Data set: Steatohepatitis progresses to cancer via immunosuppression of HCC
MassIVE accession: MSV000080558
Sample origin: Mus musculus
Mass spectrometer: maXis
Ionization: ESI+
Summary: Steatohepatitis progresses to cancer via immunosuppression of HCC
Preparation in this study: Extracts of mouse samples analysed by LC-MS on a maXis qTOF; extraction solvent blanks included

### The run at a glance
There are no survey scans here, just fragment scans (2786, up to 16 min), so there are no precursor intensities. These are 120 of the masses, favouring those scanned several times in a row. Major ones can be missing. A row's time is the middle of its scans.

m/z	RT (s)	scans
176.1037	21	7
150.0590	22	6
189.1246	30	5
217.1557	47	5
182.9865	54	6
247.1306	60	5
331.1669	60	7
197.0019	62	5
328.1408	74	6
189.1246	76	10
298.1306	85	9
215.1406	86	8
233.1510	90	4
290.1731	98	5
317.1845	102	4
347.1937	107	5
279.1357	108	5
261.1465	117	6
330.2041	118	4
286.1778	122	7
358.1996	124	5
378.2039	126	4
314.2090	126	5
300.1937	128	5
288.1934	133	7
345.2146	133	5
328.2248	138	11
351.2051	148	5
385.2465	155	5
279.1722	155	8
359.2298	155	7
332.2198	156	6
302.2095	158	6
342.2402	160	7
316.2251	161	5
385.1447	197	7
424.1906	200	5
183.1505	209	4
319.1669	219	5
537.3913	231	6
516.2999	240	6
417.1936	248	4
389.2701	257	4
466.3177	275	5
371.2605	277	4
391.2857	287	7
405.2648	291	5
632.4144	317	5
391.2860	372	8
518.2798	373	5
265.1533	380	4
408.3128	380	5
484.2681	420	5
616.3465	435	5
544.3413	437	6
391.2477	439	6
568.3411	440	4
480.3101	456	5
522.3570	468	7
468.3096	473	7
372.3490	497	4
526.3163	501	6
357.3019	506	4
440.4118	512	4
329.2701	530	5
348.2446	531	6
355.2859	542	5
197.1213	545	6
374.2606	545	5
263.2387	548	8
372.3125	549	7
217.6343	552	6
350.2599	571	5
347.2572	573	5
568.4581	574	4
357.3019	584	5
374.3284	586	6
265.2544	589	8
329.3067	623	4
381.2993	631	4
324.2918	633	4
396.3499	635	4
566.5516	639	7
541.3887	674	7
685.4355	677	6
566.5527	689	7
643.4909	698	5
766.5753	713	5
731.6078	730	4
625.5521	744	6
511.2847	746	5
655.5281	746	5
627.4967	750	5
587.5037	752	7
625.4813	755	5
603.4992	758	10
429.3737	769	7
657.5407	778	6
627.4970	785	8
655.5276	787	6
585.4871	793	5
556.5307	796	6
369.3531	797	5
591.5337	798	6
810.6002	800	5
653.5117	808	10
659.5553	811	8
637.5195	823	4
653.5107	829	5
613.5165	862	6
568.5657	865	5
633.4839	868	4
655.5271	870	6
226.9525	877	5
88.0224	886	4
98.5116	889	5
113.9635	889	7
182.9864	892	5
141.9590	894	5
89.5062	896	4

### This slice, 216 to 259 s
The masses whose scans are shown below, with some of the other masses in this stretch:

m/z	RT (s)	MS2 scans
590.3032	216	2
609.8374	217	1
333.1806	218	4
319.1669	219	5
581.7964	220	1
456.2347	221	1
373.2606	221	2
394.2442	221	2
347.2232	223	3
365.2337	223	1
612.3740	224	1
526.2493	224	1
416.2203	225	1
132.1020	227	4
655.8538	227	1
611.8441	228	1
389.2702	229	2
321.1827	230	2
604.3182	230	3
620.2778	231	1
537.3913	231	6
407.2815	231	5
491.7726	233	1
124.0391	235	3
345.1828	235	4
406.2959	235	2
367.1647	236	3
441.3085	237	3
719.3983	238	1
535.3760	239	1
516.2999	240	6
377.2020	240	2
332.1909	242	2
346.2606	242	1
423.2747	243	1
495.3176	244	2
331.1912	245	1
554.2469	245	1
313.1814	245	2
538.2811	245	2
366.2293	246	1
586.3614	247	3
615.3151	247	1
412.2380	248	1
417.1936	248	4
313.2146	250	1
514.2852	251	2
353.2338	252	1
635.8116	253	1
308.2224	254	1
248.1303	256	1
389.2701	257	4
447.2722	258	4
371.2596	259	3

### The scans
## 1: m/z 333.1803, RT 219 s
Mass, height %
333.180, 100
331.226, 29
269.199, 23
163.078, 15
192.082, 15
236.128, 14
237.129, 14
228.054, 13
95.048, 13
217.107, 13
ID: Ion formula probably C16H26N2NaO4+. This scan alone may not settle the call.

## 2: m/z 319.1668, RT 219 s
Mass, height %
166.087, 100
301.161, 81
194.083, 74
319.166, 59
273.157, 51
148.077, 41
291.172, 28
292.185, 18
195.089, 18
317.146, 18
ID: Ion formula probably C17H23N2O4+. This scan alone may not settle the call.

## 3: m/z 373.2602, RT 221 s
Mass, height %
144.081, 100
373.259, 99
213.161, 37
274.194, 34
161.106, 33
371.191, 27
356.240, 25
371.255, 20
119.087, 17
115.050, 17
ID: C21H33N4O2+; most likely C21H32N4O2 as [M+H]+. No structure assigned. This scan alone may not settle the call.
Fragment ions:
  373.259: C21H33N4O2+ (precursor)
  274.194: C16H24N3O+
  213.161: C11H21N2O2+
  144.081: C10H10N+
  119.087: C9H11+
  115.050: C4H7N2O2+

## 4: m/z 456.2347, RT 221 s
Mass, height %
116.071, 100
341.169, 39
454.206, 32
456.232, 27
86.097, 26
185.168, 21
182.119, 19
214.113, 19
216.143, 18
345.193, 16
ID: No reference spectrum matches. No confident formula. Small ions: 116.071 C5H10NO2+, 86.097 C5H12N+.

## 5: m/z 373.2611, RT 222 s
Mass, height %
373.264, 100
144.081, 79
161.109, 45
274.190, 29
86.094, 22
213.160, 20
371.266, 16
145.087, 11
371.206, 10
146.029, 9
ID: C21H33N4O2+; most likely C21H32N4O2 as [M+H]+. No structure assigned. This scan alone may not settle the call.
Fragment ions:
  373.264: C21H33N4O2+ (precursor)
  274.190: C16H24N3O+
  213.160: C11H21N2O2+
  161.109: C10H13N2+
  144.081: C10H10N+

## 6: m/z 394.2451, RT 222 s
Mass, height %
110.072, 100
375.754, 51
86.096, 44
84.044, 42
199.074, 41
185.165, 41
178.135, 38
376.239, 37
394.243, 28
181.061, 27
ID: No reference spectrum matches. No confident formula. Small ions: 86.096 C5H12N+.

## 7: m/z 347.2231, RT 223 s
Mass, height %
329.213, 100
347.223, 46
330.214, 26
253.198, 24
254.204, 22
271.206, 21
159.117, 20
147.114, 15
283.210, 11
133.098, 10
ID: Ion formula probably C21H31O4+. This scan alone may not settle the call.
Fragment ions:
  347.223: C21H31O4+ (precursor)
  329.213: C21H29O3+
  271.206: C19H27O+
  159.117: C12H15+
Chance of each structure for C21H30O4 [M+H]+:
  0.08 CC12CCC3C(C1CCC2=O)C1(CC2CC(=O)CCC23C)OCCO1
  0.04 CC12CCC3C(CC=C4CC(OCC(=O)O)CCC43C)C1CCC2=O
  0.88 other

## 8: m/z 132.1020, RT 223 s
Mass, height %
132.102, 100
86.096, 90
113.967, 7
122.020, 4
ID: [M+H]+ of C6H13NO2; a weak lead is Leucine, CC(C)CC(N)C(=O)O or something close to it.
Fragment ions:
  132.102: C6H14NO2+ (precursor)
  86.096: C5H12N+

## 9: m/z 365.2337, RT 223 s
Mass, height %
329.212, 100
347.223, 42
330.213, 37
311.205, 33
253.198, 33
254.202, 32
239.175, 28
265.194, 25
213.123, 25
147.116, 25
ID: The ion is C21H33O5+.

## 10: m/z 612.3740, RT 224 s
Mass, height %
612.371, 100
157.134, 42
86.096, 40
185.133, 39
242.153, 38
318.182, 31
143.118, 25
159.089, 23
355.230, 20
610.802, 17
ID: C28H50N7O8+; most likely C28H49N7O8 as [M+H]+. No structure assigned. This scan alone may not settle the call.
Fragment ions:
  612.371: C28H50N7O8+ (precursor)
  318.182: C17H24N3O3+
  185.133: C14H17+
  159.089: C5H11N4O2+
  157.134: C8H17N2O+
  143.118: C7H15N2O+
  86.096: C5H12N+

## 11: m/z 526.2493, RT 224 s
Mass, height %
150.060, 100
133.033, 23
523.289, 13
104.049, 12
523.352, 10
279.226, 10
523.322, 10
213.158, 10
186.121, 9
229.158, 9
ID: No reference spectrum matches. No confident formula.

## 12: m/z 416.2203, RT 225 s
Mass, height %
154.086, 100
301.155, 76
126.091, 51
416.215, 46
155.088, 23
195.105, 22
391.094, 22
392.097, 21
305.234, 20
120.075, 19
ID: C22H30N3O5+; most likely C22H29N3O5 as [M+H]+. No structure assigned. This scan alone may not settle the call.
Fragment ions:
  416.215: C22H30N3O5+ (precursor)
  301.155: C17H21N2O3+
  154.086: C8H12NO2+
  126.091: C7H12NO+

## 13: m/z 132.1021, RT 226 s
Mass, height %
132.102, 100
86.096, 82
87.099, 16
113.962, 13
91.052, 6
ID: [M+H]+ of C6H13NO2; a weak lead is Leucine, CC(C)CC(N)C(=O)O or something close to it.
Fragment ions:
  132.102: C6H14NO2+ (precursor)
  86.096: C5H12N+

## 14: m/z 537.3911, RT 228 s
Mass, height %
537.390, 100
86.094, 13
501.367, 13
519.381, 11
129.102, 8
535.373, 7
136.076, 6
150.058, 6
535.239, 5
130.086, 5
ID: Ion formula probably C30H53N2O6+.

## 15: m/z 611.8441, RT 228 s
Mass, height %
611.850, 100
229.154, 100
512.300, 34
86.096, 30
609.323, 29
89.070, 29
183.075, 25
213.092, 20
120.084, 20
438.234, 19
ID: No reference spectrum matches. No confident formula. Small ions: 89.070 C3H9N2O+, 86.096 C5H12N+.

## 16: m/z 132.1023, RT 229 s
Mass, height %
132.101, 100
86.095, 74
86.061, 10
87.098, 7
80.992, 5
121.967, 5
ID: The ion is C6H14NO2+. This scan alone may not settle the call.

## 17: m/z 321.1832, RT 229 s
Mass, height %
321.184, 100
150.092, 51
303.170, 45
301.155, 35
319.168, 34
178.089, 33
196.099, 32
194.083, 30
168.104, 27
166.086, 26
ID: Ion formula probably C17H25N2O4+.
Fragment ions:
  321.184: C17H25N2O4+ (precursor)
  303.170: C17H23N2O3+
  196.099: C10H14NO3+
  194.083: C10H12NO3+
  166.086: C9H12NO2+
  150.092: C9H12NO+

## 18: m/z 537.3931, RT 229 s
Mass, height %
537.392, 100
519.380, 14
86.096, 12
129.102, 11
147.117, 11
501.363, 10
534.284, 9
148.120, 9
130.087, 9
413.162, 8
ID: The ion is C30H53N2O6+. This scan alone may not settle the call.

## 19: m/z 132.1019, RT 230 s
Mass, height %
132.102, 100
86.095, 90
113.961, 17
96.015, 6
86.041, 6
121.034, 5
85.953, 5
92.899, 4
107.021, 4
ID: C6H14NO2+; most likely C6H13NO2 as [M+H]+. No structure assigned. This scan alone may not settle the call.
Fragment ions:
  132.102: C6H14NO2+ (precursor)
  86.095: C5H12N+
Chance of each structure for C6H13NO2 [M+H]+:
  0.27 Isoleucine, CCC(C)C(N)C(=O)O
  0.04 Leucine, CC(C)CC(N)C(=O)O
  0.69 other

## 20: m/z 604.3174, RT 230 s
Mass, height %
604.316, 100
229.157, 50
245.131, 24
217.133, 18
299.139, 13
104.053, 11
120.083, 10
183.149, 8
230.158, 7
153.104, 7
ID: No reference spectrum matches. No confident formula.

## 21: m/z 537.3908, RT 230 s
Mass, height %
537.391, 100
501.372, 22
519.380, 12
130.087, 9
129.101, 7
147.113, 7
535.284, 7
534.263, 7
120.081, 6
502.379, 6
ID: The ion is C30H53N2O6+.
Fragment ions:
  537.391: C30H53N2O6+ (precursor)
  519.380: C30H51N2O5+
  501.372: C30H49N2O4+
  147.113: C6H15N2O2+
  130.087: C6H12NO2+
  129.101: C6H13N2O+
  120.081: C8H10N+
Chance of each structure for C30H52N2O6 [M+H]+:
  0.05 Lys-CA, CC(CCC(=O)NC(CCCCN)C(=O)O)C1CCC2C3C(O)CC4CC(O)CCC4(C)C3CC(O)C12C
  0.05 Lys-bMCA, CC(CCC(=O)NC(CCCCN)C(=O)O)C1CCC2C3C(O)C(O)C4CC(O)CCC4(C)C3CCC12C (in silico)
  0.03 CC(CCC(=O)NCCCCC(N)C(=O)O)C1CCC2C3C(O)C(O)C4CC(O)CCC4(C)C3CCC12C (in silico)
  0.87 other

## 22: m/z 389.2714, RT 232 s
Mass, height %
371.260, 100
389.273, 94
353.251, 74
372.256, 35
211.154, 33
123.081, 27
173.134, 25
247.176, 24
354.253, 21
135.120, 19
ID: Ion formula probably C24H37O4+.
Fragment ions:
  389.273: C24H37O4+ (precursor)
  371.260: C24H35O3+
  353.251: C24H33O2+
  173.134: C13H17+
  123.081: C8H11O+
Chance of each structure for C24H36O4 [M+H]+:
  0.25 3,12-Diketocholanic acid, CC(CCC(=O)O)C1CCC2C3CCC4CC(=O)CCC4(C)C3CC(=O)C12C
  0.75 other

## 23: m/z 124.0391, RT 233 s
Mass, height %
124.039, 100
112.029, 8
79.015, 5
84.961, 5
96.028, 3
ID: Ion formula probably C6H6NO2+.

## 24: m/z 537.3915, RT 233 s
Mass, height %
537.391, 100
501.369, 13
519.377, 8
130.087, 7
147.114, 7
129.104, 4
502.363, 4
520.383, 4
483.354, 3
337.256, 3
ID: C30H53N2O6+; most likely C30H52N2O6 as [M+H]+. No structure assigned.
Fragment ions:
  537.391: C30H53N2O6+ (precursor)
  519.377: C30H51N2O5+
  501.369: C30H49N2O4+
  337.256: C17H37O6+
  147.114: C6H15N2O2+
  130.087: C6H12NO2+
  129.104: C6H13N2O+

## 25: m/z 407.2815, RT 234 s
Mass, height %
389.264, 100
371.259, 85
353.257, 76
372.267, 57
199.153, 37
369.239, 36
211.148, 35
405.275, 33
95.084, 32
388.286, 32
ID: Ion formula probably C24H39O5+. Much of the strong signal is not assigned to this ion.

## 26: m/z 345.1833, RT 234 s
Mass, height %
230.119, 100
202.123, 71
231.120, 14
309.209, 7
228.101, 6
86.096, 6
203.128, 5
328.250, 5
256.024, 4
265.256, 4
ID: C19H25N2O4+; most likely C19H24N2O4 as [M+H]+. No structure assigned.
Fragment ions:
  230.119: C14H16NO2+
  228.101: C14H14NO2+
  202.123: C13H16NO+
  86.096: C5H12N+
Chance of each structure for C19H24N2O4 [M+H]+:
  0.16 CC(C)C(NC(=O)C=Cc1ccccc1)C(=O)N1CCCC1C(=O)O
  0.07 O=C(O)C1CCCN1C(=O)C1CCCN1C(=O)CCc1ccccc1 (in silico)
  0.77 other

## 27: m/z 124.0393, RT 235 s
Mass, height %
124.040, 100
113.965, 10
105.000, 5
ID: The ion is C6H6NO2+. This scan alone may not settle the call.

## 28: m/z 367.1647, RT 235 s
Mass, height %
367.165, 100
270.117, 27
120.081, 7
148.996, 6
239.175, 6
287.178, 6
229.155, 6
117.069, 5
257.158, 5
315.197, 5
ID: Elutes with scan 26, and the two masses fit one molecule, C19H24N2O4, as [M+H]+ there and [M+Na]+ here. So this ion is probably C19H24N2NaO4+.

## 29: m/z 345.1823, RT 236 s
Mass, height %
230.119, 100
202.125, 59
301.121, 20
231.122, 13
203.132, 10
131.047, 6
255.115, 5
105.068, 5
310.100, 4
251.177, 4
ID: C19H25N2O4+; most likely C19H24N2O4 as [M+H]+. No structure assigned.
Fragment ions:
  301.121: C16H17N2O4+
  255.115: C15H15N2O2+
  230.119: C14H16NO2+
  202.125: C13H16NO+
  131.047: C4H7N2O3+
Chance of each structure for C19H24N2O4 [M+H]+:
  0.16 CC(C)C(NC(=O)C=Cc1ccccc1)C(=O)N1CCCC1C(=O)O
  0.07 O=C(O)C1CCCN1C(=O)C1CCCN1C(=O)CCc1ccccc1 (in silico)
  0.77 other

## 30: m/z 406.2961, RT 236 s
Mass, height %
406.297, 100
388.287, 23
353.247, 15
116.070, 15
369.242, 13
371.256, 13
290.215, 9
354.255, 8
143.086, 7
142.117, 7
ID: Ion formula probably C24H40NO4+.

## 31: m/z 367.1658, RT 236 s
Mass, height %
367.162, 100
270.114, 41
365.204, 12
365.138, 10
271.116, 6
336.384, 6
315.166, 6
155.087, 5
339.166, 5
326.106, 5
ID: Elutes with scan 26, and the two masses fit one molecule, C19H24N2O4, as [M+H]+ there and [M+Na]+ here. The ion is then C19H24N2NaO4+.

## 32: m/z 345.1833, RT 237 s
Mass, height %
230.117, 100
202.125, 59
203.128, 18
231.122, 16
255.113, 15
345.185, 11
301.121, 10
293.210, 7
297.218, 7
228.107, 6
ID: Ion formula probably C19H25N2O4+.
Fragment ions:
  345.185: C19H25N2O4+ (precursor)
  301.121: C16H17N2O4+
  255.113: C15H15N2O2+
  230.117: C14H16NO2+

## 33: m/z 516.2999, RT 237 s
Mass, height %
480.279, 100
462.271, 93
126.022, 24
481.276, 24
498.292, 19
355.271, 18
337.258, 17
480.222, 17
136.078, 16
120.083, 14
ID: C26H46NO7S+; most likely C26H45NO7S as [M+H]+. No structure assigned.
Fragment ions:
  498.292: C26H44NO6S+
  480.279: C26H42NO5S+
  462.271: C26H40NO4S+
  136.078: C5H14NOS+
  126.022: C2H8NO3S+
  120.083: C5H14NS+
Chance of each structure for C26H45NO7S [M+H]+:
  0.18 taurohyocholic acid, CC(CCC(=O)NCCS(=O)(=O)O)C1CCC2C3C(O)C(O)C4CC(O)CCC4(C)C3CCC12C
  0.08 CC(CCC(=O)NCCS(=O)(=O)O)C1CCC2C3(O)CCC4CC(O)CCC4(C)C3CC(O)C12C
  0.04 Taurocholic acid, CC(CCC(=O)NCCS(=O)(=O)O)C1CCC2C3C(O)CC4CC(O)CCC4(C)C3CC(O)C12C
  0.70 other

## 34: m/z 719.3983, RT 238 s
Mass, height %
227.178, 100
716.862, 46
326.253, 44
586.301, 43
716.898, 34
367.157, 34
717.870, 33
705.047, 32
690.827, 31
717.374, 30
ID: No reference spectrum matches. No confident formula.

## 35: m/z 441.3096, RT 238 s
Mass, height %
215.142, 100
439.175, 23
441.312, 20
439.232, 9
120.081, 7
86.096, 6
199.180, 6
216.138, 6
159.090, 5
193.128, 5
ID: C22H41N4O5+; most likely C22H40N4O5 as [M+H]+. No structure assigned. Class: Polypeptides. This scan alone may not settle the call.
Fragment ions:
  441.312: C22H41N4O5+ (precursor)
  216.138: C14H18NO+
  199.180: C11H23N2O+
  193.128: C6H17N4O3+
  120.081: C8H10N+
  86.096: C5H12N+

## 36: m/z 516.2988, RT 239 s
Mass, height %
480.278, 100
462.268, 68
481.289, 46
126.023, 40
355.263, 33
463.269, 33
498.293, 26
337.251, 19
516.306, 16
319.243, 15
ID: Tentatively taurohyocholic acid, CC(CCC(=O)NCCS(=O)(=O)O)C1CCC2C3C(O)C(O)C4CC(O)CCC4(C)C3CCC12C (C26H45NO7S, [M+H]+). Class: Steroids and steroid derivatives.
Fragment ions:
  516.306: C26H46NO7S+ (precursor)
  498.293: C26H44NO6S+
  480.278: C26H42NO5S+
  462.268: C26H40NO4S+
  355.263: C24H35O2+
  337.251: C24H33O+
  126.023: C2H8NO3S+
Chance of each structure for C26H45NO7S [M+H]+:
  0.52 taurohyocholic acid, CC(CCC(=O)NCCS(=O)(=O)O)C1CCC2C3C(O)C(O)C4CC(O)CCC4(C)C3CCC12C
  0.07 CC(CCC(=O)NCCS(=O)(=O)O)C1CCC2C3CC(O)C4CC(O)CCC4(C)C3CC(O)C12C
  0.05 CC(CCC(=O)NCCS(=O)(=O)O)C1CCC2C3(O)CCC4CC(O)CCC4(C)C3CC(O)C12C
  0.36 other

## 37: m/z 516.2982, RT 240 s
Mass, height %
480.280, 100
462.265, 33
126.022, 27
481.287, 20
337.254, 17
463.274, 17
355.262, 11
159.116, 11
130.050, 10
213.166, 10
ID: [M+H]+ of C26H45NO7S. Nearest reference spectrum taurohyocholic acid, CC(CCC(=O)NCCS(=O)(=O)O)C1CCC2C3C(O)C(O)C4CC(O)CCC4(C)C3CCC12C; the fit is partial, so an isomer is as likely.
Fragment ions:
  480.280: C26H42NO5S+
  463.274: C23H43O7S+
  355.262: C24H35O2+
  126.022: C2H8NO3S+

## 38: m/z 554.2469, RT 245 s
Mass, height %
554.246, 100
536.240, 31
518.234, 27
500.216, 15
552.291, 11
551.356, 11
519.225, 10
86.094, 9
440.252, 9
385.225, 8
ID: Ion C27H34FN7O3P+; neutral C27H33FN7O3P, RDBE 15; structure open.
Fragment ions:
  554.246: C27H34FN7O3P+ (precursor)
  519.225: C27H32N6O3P+

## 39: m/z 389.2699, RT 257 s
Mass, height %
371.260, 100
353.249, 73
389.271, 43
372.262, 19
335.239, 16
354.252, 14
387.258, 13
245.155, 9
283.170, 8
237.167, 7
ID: The ion is C24H37O4+.
Fragment ions:
  389.271: C24H37O4+ (precursor)
  371.260: C24H35O3+
  353.249: C24H33O2+
  335.239: C24H31O+
  245.155: C16H21O2+

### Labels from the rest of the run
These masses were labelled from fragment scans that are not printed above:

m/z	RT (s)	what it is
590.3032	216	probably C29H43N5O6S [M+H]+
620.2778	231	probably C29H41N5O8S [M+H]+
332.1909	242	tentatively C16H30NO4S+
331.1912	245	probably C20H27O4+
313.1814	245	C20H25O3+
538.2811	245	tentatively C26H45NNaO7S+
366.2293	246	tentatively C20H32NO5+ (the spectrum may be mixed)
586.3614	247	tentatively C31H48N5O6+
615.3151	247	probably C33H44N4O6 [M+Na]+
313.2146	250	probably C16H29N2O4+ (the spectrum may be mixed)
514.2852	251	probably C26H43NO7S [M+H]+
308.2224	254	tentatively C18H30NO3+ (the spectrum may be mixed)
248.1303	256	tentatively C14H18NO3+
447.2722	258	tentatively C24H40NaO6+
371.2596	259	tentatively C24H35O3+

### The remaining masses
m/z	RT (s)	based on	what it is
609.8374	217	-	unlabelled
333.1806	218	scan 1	tentatively C16H26N2NaO4+
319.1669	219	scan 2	tentatively C17H23N2O4+
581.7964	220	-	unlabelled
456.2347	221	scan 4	unlabelled
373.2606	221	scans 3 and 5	probably C21H32N4O2 [M+H]+
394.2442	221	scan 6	unlabelled
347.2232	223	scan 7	tentatively C21H31O4+
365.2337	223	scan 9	probably C21H33O5+
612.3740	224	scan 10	probably C28H49N7O8 [M+H]+
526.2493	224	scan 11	unlabelled
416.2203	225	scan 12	probably C22H29N3O5 [M+H]+
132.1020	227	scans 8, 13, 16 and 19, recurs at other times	tentatively Leucine or an isomer, C6H13NO2 [M+H]+ (perhaps background, or a peak's tail)
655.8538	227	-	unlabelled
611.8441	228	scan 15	unlabelled
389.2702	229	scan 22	tentatively C24H37O4+
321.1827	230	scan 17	tentatively C17H25N2O4+
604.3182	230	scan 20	unlabelled
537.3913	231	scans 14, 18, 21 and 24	probably C30H52N2O6 [M+H]+
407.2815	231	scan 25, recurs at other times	tentatively C24H39O5+ (the spectrum may be mixed) (perhaps background, or a peak's tail)
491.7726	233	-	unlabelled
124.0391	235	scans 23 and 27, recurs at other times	tentatively C6H6NO2+ (perhaps background, or a peak's tail)
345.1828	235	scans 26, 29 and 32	probably C19H24N2O4 [M+H]+
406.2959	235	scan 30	tentatively C24H40NO4+
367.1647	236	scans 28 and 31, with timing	probably [M+Na]+ of the molecule that gives 345.1828 (C19H24N2O4)
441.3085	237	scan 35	probably C22H40N4O5 [M+H]+
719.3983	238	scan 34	unlabelled
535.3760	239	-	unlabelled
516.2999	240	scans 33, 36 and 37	tentatively taurohyocholic acid, C26H45NO7S [M+H]+
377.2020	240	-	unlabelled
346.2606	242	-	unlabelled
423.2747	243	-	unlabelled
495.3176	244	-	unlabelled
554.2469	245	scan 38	C27H34FN7O3P+
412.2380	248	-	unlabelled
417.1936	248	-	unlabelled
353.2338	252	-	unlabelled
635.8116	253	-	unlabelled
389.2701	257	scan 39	C24H37O4+

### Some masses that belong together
- At 235 s, 2 masses probably come from one molecule, C19H24N2O4: 345.1828 [M+H]+ and 367.1647 [M+Na]+.